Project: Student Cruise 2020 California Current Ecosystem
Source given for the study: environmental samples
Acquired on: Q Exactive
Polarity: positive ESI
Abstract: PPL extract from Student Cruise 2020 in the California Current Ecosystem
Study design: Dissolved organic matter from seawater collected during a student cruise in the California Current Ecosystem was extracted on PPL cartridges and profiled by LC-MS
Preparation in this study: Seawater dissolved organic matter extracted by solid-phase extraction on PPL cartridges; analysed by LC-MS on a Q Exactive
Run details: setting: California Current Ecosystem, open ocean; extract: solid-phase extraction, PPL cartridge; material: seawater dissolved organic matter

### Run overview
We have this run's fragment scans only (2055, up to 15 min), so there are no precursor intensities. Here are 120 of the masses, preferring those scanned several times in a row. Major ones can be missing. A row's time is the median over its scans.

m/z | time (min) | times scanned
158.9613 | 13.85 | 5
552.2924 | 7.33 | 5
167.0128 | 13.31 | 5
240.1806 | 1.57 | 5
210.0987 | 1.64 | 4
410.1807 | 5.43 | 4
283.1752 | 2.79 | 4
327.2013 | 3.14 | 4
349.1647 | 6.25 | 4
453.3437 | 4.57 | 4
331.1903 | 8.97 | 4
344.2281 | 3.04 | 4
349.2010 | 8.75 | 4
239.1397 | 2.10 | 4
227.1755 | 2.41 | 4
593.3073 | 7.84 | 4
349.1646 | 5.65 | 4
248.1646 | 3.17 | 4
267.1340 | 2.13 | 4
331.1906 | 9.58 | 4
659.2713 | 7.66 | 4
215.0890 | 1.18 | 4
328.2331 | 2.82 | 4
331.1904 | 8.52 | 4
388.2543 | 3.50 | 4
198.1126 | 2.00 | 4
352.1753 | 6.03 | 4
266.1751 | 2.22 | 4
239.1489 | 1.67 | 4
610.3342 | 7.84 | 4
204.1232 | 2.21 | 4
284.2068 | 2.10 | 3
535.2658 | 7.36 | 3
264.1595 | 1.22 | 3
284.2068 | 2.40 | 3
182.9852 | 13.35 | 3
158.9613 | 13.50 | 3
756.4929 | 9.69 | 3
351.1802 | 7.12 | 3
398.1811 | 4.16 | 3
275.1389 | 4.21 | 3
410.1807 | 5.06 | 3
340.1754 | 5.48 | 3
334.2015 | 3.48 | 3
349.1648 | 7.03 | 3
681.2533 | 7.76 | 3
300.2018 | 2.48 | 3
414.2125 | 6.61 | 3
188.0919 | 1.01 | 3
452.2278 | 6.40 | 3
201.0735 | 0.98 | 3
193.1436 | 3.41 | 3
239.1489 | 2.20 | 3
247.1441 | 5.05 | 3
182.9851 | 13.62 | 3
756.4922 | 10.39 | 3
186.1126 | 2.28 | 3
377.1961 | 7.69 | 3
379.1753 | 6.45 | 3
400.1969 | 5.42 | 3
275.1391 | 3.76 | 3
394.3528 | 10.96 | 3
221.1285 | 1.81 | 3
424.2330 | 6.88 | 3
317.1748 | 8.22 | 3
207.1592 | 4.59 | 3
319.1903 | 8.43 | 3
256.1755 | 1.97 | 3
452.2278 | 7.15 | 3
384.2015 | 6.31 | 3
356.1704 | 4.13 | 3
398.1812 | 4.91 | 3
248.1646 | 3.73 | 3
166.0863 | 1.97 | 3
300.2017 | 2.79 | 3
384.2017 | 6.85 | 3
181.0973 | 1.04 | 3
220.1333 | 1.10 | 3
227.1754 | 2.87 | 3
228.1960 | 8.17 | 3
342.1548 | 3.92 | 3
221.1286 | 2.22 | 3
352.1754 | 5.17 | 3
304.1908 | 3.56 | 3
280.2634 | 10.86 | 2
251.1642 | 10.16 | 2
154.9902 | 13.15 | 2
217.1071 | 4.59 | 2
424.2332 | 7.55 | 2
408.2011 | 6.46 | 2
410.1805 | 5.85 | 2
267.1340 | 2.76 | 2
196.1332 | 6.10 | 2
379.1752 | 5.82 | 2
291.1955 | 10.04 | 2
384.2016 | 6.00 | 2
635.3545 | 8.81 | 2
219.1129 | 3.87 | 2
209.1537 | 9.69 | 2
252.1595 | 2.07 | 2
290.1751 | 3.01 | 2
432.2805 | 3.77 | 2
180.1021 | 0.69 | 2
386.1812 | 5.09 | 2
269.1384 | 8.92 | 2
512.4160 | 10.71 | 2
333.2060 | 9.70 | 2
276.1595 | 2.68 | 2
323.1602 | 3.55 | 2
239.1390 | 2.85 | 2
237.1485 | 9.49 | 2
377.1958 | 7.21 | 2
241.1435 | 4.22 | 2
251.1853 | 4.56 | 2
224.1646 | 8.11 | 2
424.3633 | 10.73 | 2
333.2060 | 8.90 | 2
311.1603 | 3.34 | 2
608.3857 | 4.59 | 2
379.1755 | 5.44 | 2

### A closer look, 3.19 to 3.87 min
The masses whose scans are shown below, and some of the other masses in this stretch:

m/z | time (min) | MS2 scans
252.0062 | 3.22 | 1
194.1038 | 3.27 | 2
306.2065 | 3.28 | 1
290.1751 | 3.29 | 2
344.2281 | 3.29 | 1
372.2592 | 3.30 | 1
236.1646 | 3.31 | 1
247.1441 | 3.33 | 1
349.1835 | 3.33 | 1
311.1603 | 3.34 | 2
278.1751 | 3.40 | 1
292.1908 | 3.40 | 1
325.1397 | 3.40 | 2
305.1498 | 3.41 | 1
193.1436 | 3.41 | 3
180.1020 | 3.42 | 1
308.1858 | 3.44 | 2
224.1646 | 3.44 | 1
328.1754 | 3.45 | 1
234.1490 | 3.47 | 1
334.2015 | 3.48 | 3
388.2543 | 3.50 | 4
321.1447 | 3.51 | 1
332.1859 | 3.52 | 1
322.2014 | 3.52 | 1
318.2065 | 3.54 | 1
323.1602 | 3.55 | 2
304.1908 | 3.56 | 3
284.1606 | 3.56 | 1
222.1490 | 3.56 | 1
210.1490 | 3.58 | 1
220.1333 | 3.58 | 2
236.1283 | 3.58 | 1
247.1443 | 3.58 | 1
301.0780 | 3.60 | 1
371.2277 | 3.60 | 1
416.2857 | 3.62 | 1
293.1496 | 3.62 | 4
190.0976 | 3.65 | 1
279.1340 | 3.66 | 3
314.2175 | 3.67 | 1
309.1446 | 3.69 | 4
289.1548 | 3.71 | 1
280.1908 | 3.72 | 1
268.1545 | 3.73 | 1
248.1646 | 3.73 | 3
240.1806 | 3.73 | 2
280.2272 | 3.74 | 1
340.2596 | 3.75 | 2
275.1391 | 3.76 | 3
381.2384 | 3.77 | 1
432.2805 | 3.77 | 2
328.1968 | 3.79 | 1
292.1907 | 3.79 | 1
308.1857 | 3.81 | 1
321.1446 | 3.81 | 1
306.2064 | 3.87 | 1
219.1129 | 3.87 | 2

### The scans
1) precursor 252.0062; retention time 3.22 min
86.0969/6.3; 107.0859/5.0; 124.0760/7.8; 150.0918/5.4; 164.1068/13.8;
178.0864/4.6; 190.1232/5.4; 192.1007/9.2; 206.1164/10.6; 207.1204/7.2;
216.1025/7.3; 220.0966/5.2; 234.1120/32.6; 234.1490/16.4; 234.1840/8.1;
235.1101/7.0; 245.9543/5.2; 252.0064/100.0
Formula: undetermined. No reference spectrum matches.

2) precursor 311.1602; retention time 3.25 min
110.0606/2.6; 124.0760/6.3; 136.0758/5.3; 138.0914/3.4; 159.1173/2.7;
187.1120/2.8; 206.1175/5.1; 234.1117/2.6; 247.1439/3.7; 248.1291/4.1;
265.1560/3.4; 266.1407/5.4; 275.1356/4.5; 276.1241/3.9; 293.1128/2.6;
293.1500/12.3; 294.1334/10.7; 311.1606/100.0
Tentative composition C15H23N2O5+.
Peak formulas, by exact mass: 110.0606: C6H8NO+; 124.0760: C7H10NO+ loss of C8H13NO4; 136.0758: C8H10NO+ loss of C7H13NO4; 138.0914: C8H12NO+ loss of C7H11NO4; 187.1120: C13H15O+ loss of C2H8N2O4; 206.1175: C12H16NO2+ loss of C3H7NO3; 247.1439: C14H19N2O2+ loss of CH2O2 + H2O; 248.1291: C14H18NO3+ loss of CH5NO2; 265.1560: C14H21N2O3+ loss of CH2O2; 276.1241: C15H18NO4+ loss of H2O + NH3; 293.1500: C15H21N2O4+ loss of H2O; 311.1606: C15H23N2O5+ (precursor)

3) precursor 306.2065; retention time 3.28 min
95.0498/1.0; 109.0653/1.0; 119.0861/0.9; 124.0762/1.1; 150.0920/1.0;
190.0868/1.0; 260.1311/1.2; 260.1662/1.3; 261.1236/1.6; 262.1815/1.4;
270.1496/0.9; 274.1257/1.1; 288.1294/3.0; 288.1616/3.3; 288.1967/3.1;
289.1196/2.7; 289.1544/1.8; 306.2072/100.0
C18H28NO3+; most likely C18H27NO3 as [M+H]+. No structure assigned.
Peak formulas, by exact mass: 95.0498: C6H7O+; 109.0653: C7H9O+ loss of C11H19NO2; 119.0861: C9H11+ loss of C9H17NO3; 124.0762: C7H10NO+ loss of C11H18O2; 150.0920: C9H12NO+ loss of C9H16O2; 190.0868: C11H12NO2+ loss of C7H16O; 260.1662: C16H22NO2+ loss of C2H6O; 262.1815: C16H24NO2+ loss of C2H4O; 288.1967: C18H26NO2+ loss of H2O; 306.2072: C18H28NO3+ (precursor)

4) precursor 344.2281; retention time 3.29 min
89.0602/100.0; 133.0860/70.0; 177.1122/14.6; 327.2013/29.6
heptaethylene glycol, OCCOCCOCCOCCOCCOCCOCCO; C14H30O8, [M+NH4]+. No standard was run.
Peak formulas, by exact mass: 89.0602: C4H9O2+ from *CCOCCO; 177.1122: C8H17O4+ from *CCOCCOCCOCCO; 327.2013: C14H31O8+ loss of NH3
Chance of each structure for C14H30O8 [M+NH4]+: 0.96 heptaethylene glycol, OCCOCCOCCOCCOCCOCCOCCO; 0.04 other

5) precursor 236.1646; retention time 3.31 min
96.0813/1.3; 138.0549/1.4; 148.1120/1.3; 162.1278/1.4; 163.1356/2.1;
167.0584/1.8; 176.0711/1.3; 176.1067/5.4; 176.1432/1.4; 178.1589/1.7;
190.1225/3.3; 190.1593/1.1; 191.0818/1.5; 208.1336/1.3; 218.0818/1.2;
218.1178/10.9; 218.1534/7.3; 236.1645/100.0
Composition C14H22NO2+; not identified further.

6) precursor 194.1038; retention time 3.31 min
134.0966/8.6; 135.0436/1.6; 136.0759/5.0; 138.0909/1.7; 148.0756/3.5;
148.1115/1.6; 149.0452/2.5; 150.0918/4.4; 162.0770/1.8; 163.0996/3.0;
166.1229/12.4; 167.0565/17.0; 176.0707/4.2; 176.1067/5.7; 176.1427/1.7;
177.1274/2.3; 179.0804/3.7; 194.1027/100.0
Precursor loses CH4O to 162.0770. Fragments with one fitting formula: 162.0770 C6H12NO4+, 150.0918 C9H12NO+, 149.0452 C5H9O5+, 136.0759 C8H10NO+, 134.0966 C9H12N+. Formula: undetermined. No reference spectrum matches.

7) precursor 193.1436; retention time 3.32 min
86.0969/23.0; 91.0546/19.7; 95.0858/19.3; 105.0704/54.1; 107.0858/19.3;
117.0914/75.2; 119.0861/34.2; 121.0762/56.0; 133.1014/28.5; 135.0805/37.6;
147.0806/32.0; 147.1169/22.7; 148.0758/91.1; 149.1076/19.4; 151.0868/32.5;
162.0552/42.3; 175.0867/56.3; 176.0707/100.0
Fragments with one fitting formula: 149.1076 C9H13N2+, 121.0762 C7H9N2+, 117.0914 C6H13O2+, 86.0969 C5H12N+. Formula: undetermined. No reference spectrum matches.

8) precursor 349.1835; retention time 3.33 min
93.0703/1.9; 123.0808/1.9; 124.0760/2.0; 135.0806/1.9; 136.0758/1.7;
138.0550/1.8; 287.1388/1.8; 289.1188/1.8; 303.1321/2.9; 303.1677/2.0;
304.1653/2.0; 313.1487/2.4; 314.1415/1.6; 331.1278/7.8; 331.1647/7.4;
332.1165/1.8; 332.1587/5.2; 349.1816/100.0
Comes out with scan 4, and together they fit one molecule, C14H30O8, as [M+NH4]+ there and [M+Na]+ here. Going by this scan only: Precursor loses NH3 to 332.1587. Fragments with one fitting formula: 138.0550 C7H8NO2+, 136.0758 C8H10NO+, 135.0806 C9H11O+, 124.0760 C7H10NO+, 93.0703 C7H9+. Formula: undetermined. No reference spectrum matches.

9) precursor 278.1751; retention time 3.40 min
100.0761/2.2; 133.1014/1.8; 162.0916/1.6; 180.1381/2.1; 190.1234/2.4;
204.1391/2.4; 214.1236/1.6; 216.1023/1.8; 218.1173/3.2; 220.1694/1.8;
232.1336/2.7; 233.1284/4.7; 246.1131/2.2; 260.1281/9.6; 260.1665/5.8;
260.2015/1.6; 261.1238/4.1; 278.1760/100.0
Composition C16H24NO3+; not identified further.
Peak formulas, by exact mass: 100.0761: C5H10NO+ loss of C11H14O2; 162.0916: C10H12NO+ loss of C6H12O2; 180.1381: C11H18NO+ loss of C5H6O2; 190.1234: C12H16NO+ loss of C4H8O2; 204.1391: C13H18NO+ loss of C3H6O2; 214.1236: C14H16NO+; 216.1023: C13H14NO2+; 218.1173: C13H16NO2+ loss of C3H8O; 220.1694: C14H22NO+ loss of C2H2O2; 232.1336: C14H18NO2+ loss of C2H6O; 278.1760: C16H24NO3+ (precursor)

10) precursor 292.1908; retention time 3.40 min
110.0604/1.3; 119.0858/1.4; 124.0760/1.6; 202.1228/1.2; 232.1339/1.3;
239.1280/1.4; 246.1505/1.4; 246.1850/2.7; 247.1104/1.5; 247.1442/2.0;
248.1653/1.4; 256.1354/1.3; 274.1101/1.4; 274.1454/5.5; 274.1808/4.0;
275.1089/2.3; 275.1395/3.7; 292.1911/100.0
Composition C17H26NO3+; not identified further.
Peak formulas, by exact mass: 110.0604: C6H8NO+ loss of C11H18O2; 119.0858: C9H11+ loss of C8H15NO3; 124.0760: C7H10NO+ loss of C10H16O2; 202.1228: C13H16NO+ loss of C4H10O2; 232.1339: C14H18NO2+ loss of C3H8O; 246.1505: C15H20NO2+ loss of C2H6O; 248.1653: C15H22NO2+ loss of C2H4O; 274.1808: C17H24NO2+ loss of H2O; 292.1911: C17H26NO3+ (precursor)

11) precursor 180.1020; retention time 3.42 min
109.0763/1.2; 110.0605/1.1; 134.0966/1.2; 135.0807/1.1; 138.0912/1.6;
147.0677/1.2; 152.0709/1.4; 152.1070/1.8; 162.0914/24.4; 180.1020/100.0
C10H14NO2+; most likely C10H13NO2 as [M+H]+. No structure assigned.
Peak formulas, by exact mass: 110.0605: C6H8NO+ loss of C4H6O; 134.0966: C9H12N+ loss of CH2O2; 135.0807: C9H11O+ loss of CH3NO; 138.0912: C8H12NO+ loss of C2H2O; 152.0709: C8H10NO2+ loss of C2H4; 152.1070: C9H14NO+ loss of CO; 162.0914: C10H12NO+ loss of H2O; 180.1020: C10H14NO2+ (precursor)

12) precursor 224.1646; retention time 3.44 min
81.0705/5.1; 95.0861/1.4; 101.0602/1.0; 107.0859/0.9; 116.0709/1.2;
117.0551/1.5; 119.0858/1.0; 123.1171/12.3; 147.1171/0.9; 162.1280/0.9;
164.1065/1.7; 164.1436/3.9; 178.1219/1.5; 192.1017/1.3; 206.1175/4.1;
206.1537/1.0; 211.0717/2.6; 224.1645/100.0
Tentative composition C13H22NO2+.
Peak formulas, by exact mass: 81.0705: C6H9+ loss of C7H13NO2; 95.0861: C7H11+ loss of C6H11NO2; 101.0602: C5H9O2+ loss of C8H13N; 107.0859: C8H11+ loss of C5H11NO2; 116.0709: C5H10NO2+ loss of C8H12; 119.0858: C9H11+ loss of C4H11NO2; 123.1171: C9H15+ loss of C4H7NO2; 147.1171: C11H15+ loss of C2H7NO2; 162.1280: C11H16N+ loss of C2H6O2; 164.1436: C11H18N+ loss of C2H4O2; 206.1537: C13H20NO+ loss of H2O; 224.1645: C13H22NO2+ (precursor)

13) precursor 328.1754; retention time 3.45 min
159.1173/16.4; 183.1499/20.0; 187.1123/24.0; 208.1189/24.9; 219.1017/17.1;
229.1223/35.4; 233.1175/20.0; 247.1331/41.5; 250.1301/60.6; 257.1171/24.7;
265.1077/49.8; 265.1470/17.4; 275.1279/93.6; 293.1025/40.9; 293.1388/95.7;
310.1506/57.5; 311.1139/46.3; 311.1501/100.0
Composition C16H26NO6+; not identified further.
Peak formulas, by exact mass: 187.1123: C13H15O+; 208.1189: C8H18NO5+ loss of C8H8O; 219.1017: C13H15O3+; 229.1223: C15H17O2+; 233.1175: C14H17O3+; 247.1331: C15H19O3+; 250.1301: C10H20NO6+ loss of C6H6; 257.1171: C16H17O3+; 265.1077: C14H17O5+; 275.1279: C16H19O4+ loss of 2 H2O + NH3; 293.1388: C16H21O5+ loss of H2O + NH3; 311.1501: C16H23O6+ loss of NH3

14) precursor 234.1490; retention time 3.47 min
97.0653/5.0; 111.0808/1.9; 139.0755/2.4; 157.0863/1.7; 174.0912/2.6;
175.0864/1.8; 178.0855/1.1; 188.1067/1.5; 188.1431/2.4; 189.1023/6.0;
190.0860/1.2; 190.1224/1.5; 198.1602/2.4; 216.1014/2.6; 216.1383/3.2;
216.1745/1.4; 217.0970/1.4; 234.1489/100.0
Composition C14H20NO2+; not identified further.
Peak formulas, by exact mass: 97.0653: C6H9O+ loss of C8H11NO; 111.0808: C7H11O+ loss of C7H9NO; 139.0755: C8H11O2+ loss of C6H9N; 174.0912: C11H12NO+ loss of C3H8O; 188.1067: C12H14NO+ loss of C2H6O; 188.1431: C13H18N+ loss of CH2O2; 190.0860: C11H12NO2+ loss of C3H8; 190.1224: C12H16NO+ loss of C2H4O; 216.1383: C14H18NO+ loss of H2O; 234.1489: C14H20NO2+ (precursor)

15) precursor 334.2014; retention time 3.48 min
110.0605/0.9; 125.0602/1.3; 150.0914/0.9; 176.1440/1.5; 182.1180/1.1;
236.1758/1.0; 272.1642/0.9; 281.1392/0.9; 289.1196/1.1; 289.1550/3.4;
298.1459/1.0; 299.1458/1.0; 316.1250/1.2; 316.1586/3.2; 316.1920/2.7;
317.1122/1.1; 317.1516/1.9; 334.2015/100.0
C19H28NO4+; most likely C19H27NO4 as [M+H]+. No structure assigned.
Peak formulas, by exact mass: 110.0605: C6H8NO+; 125.0602: C7H9O2+; 150.0914: C9H12NO+ loss of C10H16O3; 176.1440: C12H18N+ loss of C7H10O4; 182.1180: C10H16NO2+ loss of C9H12O2; 316.1920: C19H26NO3+ loss of H2O; 334.2015: C19H28NO4+ (precursor)
Chance of each structure for C19H27NO4 [M+H]+: 0.23 Drotebanol, COc1ccc2c(c1OC)C13CCN(C)C(C2)C1(O)CCC(O)C3; 0.04 CC12CCC3C(CC(=NO)C4CC(=O)CC(O)C43C)C1CCC2=O; 0.03 CC12CCC3C(CC(=NO)C4(O)CC(=O)CCC34C)C1CCC2=O; 0.70 other

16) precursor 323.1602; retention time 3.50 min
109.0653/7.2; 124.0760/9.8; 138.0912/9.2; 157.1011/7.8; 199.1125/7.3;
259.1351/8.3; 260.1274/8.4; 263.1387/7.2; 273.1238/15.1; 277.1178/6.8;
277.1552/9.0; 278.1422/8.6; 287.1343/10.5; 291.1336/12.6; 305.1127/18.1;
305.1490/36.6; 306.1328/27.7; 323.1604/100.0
Composition C16H23N2O5+; not identified further.
Peak formulas, by exact mass: 109.0653: C7H9O+; 124.0760: C7H10NO+ loss of C9H13NO4; 138.0912: C8H12NO+ loss of C8H11NO4; 157.1011: C12H13+ loss of C4H10N2O5; 199.1125: C14H15O+ loss of C2H8N2O4; 273.1238: C15H17N2O3+; 277.1552: C15H21N2O3+ loss of CH2O2; 323.1604: C16H23N2O5+ (precursor)

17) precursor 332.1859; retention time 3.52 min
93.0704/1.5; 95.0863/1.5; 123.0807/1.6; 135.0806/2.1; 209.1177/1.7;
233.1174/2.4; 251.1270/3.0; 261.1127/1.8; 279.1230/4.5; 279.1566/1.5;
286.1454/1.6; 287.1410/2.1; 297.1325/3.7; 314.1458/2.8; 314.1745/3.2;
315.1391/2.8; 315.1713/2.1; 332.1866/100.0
Tentative composition C19H26NO4+.
Peak formulas, by exact mass: 93.0704: C7H9+; 95.0863: C7H11+; 135.0806: C9H11O+ loss of C10H15NO3; 209.1177: C12H17O3+ loss of C7H9NO; 233.1174: C14H17O3+ loss of C5H9NO; 261.1127: C15H17O4+ loss of C4H9N; 286.1454: C17H20NO3+ loss of C2H6O; 332.1866: C19H26NO4+ (precursor)

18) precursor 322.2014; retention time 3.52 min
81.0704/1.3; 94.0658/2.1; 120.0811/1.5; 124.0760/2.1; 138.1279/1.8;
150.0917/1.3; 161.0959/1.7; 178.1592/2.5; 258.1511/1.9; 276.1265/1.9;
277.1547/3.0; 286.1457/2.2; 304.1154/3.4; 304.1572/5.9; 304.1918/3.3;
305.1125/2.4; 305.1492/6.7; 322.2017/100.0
Tentative composition C18H28NO4+.
Peak formulas, by exact mass: 81.0704: C6H9+; 94.0658: C6H8N+; 120.0811: C8H10N+; 124.0760: C7H10NO+ loss of C11H18O3; 138.1279: C9H16N+ loss of C9H12O4; 150.0917: C9H12NO+ loss of C9H16O3; 161.0959: C11H13O+ loss of C7H15NO3; 178.1592: C12H20N+ loss of C6H8O4; 304.1918: C18H26NO3+ loss of H2O; 322.2017: C18H28NO4+ (precursor)

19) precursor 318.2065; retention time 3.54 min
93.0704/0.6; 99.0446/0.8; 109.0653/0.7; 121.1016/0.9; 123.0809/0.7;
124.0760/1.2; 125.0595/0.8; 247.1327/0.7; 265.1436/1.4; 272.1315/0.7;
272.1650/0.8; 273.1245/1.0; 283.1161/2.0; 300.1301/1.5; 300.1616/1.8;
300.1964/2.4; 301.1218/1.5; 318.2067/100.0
Composition C19H28NO3+; not identified further.
Peak formulas, by exact mass: 93.0704: C7H9+; 99.0446: C5H7O2+; 109.0653: C7H9O+; 124.0760: C7H10NO+ loss of C12H18O2; 125.0595: C7H9O2+ loss of C12H19NO; 247.1327: C15H19O3+ loss of C4H9N; 272.1650: C17H22NO2+ loss of C2H6O; 300.1964: C19H26NO2+ loss of H2O; 318.2067: C19H28NO3+ (precursor)

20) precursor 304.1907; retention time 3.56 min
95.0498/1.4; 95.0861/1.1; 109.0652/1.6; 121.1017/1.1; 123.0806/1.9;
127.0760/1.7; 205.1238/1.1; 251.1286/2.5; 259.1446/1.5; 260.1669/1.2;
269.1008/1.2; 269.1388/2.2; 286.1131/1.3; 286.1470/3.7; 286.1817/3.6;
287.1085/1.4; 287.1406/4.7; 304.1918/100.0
Tentative composition C18H26NO3+.
Peak formulas, by exact mass: 95.0498: C6H7O+; 95.0861: C7H11+; 109.0652: C7H9O+ loss of C11H17NO2; 127.0760: C7H11O2+ loss of C11H15NO; 205.1238: C13H17O2+ loss of C5H9NO; 286.1817: C18H24NO2+ loss of H2O; 304.1918: C18H26NO3+ (precursor)

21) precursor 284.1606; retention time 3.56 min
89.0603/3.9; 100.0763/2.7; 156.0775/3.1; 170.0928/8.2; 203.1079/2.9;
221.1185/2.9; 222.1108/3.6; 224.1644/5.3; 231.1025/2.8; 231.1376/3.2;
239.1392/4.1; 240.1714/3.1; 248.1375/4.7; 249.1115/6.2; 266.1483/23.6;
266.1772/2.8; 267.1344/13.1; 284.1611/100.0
Tentative composition C13H22N3O4+. This scan alone may not settle the call.

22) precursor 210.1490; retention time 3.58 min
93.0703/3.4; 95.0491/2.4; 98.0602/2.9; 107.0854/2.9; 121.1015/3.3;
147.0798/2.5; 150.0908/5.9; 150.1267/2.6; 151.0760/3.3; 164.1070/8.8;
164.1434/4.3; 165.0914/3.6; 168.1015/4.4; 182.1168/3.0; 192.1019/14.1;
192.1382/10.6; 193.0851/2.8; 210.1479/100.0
Precursor loses H2O to 192.1382, C3H6 to 168.1015, CH2O2 to 164.1434, C2H6O to 164.1070. Fragments with one fitting formula: 164.1434 C11H18N+, 151.0760 C9H11O2+, 107.0854 C8H11+, 98.0602 C5H8NO+, 95.0491 C6H7O+, 93.0703 C7H9+. Formula: undetermined. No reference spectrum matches.

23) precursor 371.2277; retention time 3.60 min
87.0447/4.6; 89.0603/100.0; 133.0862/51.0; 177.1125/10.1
Composition C16H35O9+; not identified further. Likely class: Organooxygen compounds.
Peak formulas, by exact mass: 87.0447: C4H7O2+; 89.0603: C4H9O2+; 177.1125: C8H17O4+ loss of C8H18O5

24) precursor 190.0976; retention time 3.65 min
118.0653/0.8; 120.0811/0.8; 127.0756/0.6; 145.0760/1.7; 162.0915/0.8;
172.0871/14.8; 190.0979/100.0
Composition C10H12N3O+; not identified further.
Peak formulas, by exact mass: 118.0653: C8H8N+ loss of C2H4N2O; 120.0811: C8H10N+ loss of C2H2N2O; 145.0760: C9H9N2+ loss of CH3NO; 172.0871: C10H10N3+ loss of H2O; 190.0979: C10H12N3O+ (precursor)

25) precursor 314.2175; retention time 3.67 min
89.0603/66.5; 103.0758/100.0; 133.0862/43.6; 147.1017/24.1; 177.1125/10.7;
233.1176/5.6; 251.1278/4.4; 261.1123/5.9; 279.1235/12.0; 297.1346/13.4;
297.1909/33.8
C13H32NO7+; most likely C13H28O7 as [M+NH4]+. No structure assigned.
Peak formulas, by exact mass: 89.0603: C4H9O2+; 103.0758: C5H11O2+; 147.1017: C7H15O3+; 297.1909: C13H29O7+ loss of NH3
Chance of each structure for C13H28O7 [M+NH4]+: 0.44 hexaethylene glycol monomethyl ether, COCCOCCOCCOCCOCCOCCO; 0.56 other

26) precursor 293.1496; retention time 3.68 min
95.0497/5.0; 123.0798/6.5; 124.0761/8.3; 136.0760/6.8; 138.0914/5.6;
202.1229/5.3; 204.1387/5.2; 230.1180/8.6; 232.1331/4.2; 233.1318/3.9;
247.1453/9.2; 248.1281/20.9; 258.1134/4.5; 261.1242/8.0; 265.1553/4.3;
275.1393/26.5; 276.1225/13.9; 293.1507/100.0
C15H21N2O4+; most likely C15H20N2O4 as [M+H]+. No structure assigned.
Peak formulas, by exact mass: 95.0497: C6H7O+ loss of C9H14N2O3; 124.0761: C7H10NO+ loss of C8H11NO3; 136.0760: C8H10NO+ loss of C7H11NO3; 138.0914: C8H12NO+ loss of C7H9NO3; 202.1229: C13H16NO+ loss of C2H5NO3; 204.1387: C13H18NO+ loss of C2H3NO3; 230.1180: C14H16NO2+ loss of CH5NO2; 232.1331: C14H18NO2+ loss of CH3NO2; 247.1453: C14H19N2O2+ loss of CH2O2; 248.1281: C14H18NO3+ loss of CH3NO; 258.1134: C15H16NO3+ loss of H2O + NH3; 261.1242: C14H17N2O3+ loss of CH4O; 265.1553: C14H21N2O3+ loss of CO; 275.1393: C15H19N2O3+ loss of H2O; 293.1507: C15H21N2O4+ (precursor)
Chance of each structure for C15H20N2O4 [M+H]+: 0.17 Bripiodionen, CC(C)C1OC(=C2C(=O)C(CC(N)=O)N=C2O)C=CC1C; 0.09 Epiderstatin, CC1CC(C)C(O)=NC1=CC(=O)CC1CC(=O)N=C(O)C1; 0.74 other

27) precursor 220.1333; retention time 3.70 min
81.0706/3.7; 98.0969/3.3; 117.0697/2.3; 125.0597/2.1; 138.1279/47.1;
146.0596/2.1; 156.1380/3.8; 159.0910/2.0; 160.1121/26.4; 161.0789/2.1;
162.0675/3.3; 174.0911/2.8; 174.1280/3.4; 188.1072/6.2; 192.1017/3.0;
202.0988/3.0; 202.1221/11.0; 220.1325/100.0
Tentative composition C13H18NO2+.
Peak formulas, by exact mass: 81.0706: C6H9+ loss of C7H9NO2; 98.0969: C6H12N+ loss of C7H6O2; 117.0697: C9H9+ loss of C4H9NO2; 125.0597: C7H9O2+ loss of C6H9N; 138.1279: C9H16N+ loss of C4H2O2; 146.0596: C9H8NO+ loss of C4H10O; 160.1121: C11H14N+ loss of C2H4O2; 174.0911: C11H12NO+ loss of C2H6O; 174.1280: C12H16N+ loss of CH2O2; 188.1072: C12H14NO+ loss of CH4O; 192.1017: C11H14NO2+ loss of C2H4; 220.1325: C13H18NO2+ (precursor)

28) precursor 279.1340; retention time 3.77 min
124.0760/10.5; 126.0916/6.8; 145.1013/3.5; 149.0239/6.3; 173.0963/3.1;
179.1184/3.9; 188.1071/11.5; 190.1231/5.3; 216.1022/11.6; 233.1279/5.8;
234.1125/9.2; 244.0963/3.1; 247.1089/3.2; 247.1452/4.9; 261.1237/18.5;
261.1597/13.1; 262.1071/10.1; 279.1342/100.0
Tentative composition C14H19N2O4+.
Peak formulas, by exact mass: 124.0760: C7H10NO+ loss of C7H9NO3; 126.0916: C7H12NO+ loss of C7H7NO3; 149.0239: C8H5O3+ loss of C6H14N2O; 173.0963: C12H13O+ loss of C2H6N2O3; 179.1184: C10H15N2O+ loss of C4H4O3; 188.1071: C12H14NO+ loss of C2H5NO3; 190.1231: C12H16NO+ loss of C2H3NO3; 216.1022: C13H14NO2+ loss of CH5NO2; 234.1125: C13H16NO3+ loss of CH3NO; 247.1089: C13H15N2O3+ loss of CH4O; 261.1237: C14H17N2O3+ loss of H2O; 279.1342: C14H19N2O4+ (precursor)

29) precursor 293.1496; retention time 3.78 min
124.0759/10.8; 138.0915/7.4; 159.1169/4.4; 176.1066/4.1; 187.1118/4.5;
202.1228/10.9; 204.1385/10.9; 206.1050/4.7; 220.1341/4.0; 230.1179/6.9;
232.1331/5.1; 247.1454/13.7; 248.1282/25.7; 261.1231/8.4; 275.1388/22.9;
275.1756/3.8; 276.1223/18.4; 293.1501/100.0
C15H21N2O4+; most likely C15H20N2O4 as [M+H]+. No structure assigned.
Peak formulas, by exact mass: 124.0759: C7H10NO+ loss of C8H11NO3; 138.0915: C8H12NO+ loss of C7H9NO3; 176.1066: C11H14NO+ loss of C4H7NO3; 187.1118: C13H15O+ loss of C2H6N2O3; 202.1228: C13H16NO+ loss of C2H5NO3; 204.1385: C13H18NO+ loss of C2H3NO3; 206.1050: C11H14N2O2+•; 220.1341: C13H18NO2+ loss of C2H3NO2; 230.1179: C14H16NO2+ loss of CH5NO2; 232.1331: C14H18NO2+ loss of CH3NO2; 247.1454: C14H19N2O2+ loss of CH2O2; 248.1282: C14H18NO3+ loss of CH3NO; 293.1501: C15H21N2O4+ (precursor)
Chance of each structure for C15H20N2O4 [M+H]+: 0.17 Bripiodionen, CC(C)C1OC(=C2C(=O)C(CC(N)=O)N=C2O)C=CC1C; 0.09 Epiderstatin, CC1CC(C)C(O)=NC1=CC(=O)CC1CC(=O)N=C(O)C1; 0.74 other

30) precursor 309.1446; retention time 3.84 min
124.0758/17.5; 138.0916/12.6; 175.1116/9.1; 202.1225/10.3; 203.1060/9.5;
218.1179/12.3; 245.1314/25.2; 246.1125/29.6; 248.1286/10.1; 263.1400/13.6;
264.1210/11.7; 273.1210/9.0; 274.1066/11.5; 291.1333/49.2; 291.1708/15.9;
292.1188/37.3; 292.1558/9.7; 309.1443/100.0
Composition C15H21N2O5+; not identified further.
Peak formulas, by exact mass: 124.0758: C7H10NO+ loss of C8H11NO4; 138.0916: C8H12NO+ loss of C7H9NO4; 175.1116: C12H15O+ loss of C3H6N2O4; 202.1225: C13H16NO+ loss of C2H5NO4; 218.1179: C13H16NO2+ loss of C2H5NO3; 246.1125: C14H16NO3+ loss of CH5NO2; 248.1286: C14H18NO3+ loss of CH3NO2; 263.1400: C14H19N2O3+ loss of CH2O2; 292.1188: C15H18NO5+ loss of NH3; 309.1443: C15H21N2O5+ (precursor)

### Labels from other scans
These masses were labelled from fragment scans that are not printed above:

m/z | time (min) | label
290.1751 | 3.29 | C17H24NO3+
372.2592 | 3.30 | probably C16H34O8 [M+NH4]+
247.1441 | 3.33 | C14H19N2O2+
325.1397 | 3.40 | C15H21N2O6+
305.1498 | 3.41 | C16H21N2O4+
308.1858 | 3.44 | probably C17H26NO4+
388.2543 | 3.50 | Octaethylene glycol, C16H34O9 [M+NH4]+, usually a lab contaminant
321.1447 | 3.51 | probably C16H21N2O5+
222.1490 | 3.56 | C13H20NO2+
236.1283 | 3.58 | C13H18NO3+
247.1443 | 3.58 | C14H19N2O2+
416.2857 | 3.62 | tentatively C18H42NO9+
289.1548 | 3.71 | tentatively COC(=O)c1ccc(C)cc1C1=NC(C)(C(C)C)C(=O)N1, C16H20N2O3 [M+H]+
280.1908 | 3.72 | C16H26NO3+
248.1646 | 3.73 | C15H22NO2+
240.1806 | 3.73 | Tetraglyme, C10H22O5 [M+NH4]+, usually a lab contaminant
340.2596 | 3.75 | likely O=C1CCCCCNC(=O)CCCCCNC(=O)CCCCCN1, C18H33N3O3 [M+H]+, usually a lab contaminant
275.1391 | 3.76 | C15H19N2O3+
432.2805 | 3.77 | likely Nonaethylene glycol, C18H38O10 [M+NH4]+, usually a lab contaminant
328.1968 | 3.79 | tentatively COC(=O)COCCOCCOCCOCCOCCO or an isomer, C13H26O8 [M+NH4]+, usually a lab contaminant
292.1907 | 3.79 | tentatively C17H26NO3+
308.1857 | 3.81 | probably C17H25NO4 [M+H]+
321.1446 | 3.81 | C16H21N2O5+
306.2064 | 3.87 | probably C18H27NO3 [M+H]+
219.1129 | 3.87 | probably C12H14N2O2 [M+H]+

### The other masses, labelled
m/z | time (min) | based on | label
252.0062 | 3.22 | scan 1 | unknown
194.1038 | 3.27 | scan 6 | unknown
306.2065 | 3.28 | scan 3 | probably C18H27NO3 [M+H]+
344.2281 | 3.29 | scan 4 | heptaethylene glycol, C14H30O8 [M+NH4]+, usually a lab contaminant
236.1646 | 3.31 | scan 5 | probably C14H22NO2+
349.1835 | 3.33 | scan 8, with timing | probably [M+Na]+ of the molecule that gives 344.2281 (heptaethylene glycol), usually a lab contaminant
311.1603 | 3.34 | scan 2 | tentatively C15H23N2O5+
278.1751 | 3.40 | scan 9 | C16H24NO3+
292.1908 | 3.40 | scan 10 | C17H26NO3+
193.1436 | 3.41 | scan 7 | unknown
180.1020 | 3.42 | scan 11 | probably C10H13NO2 [M+H]+
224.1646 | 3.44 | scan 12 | tentatively C13H22NO2+
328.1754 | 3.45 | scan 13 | C16H26NO6+
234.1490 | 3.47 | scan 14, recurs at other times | C14H20NO2+ (perhaps background, or a peak's tail)
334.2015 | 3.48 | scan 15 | probably C19H27NO4 [M+H]+
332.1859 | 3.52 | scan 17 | tentatively C19H26NO4+
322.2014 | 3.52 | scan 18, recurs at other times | tentatively C18H28NO4+ (perhaps background, or a peak's tail)
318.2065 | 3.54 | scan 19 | C19H28NO3+
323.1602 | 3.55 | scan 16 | C16H23N2O5+
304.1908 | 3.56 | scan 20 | tentatively C18H26NO3+
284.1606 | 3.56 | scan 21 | tentatively C13H22N3O4+
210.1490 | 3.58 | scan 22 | unknown
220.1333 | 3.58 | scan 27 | tentatively C13H18NO2+
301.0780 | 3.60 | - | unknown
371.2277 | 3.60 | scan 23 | C16H35O9+
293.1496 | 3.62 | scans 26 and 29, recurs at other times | probably C15H20N2O4 [M+H]+ (perhaps background, or a peak's tail)
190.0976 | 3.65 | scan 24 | C10H12N3O+
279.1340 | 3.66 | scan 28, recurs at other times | tentatively C14H19N2O4+ (perhaps background, or a peak's tail)
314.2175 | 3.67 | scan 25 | probably C13H28O7 [M+NH4]+
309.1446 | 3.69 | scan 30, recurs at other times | C15H21N2O5+ (perhaps background, or a peak's tail)
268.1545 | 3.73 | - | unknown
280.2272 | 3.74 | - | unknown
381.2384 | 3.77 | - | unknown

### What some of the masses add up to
- At 3.29 min, 2 masses probably come from one molecule, heptaethylene glycol (C14H30O8), usually a lab contaminant: 344.2281 [M+NH4]+ and 349.1835 [M+Na]+.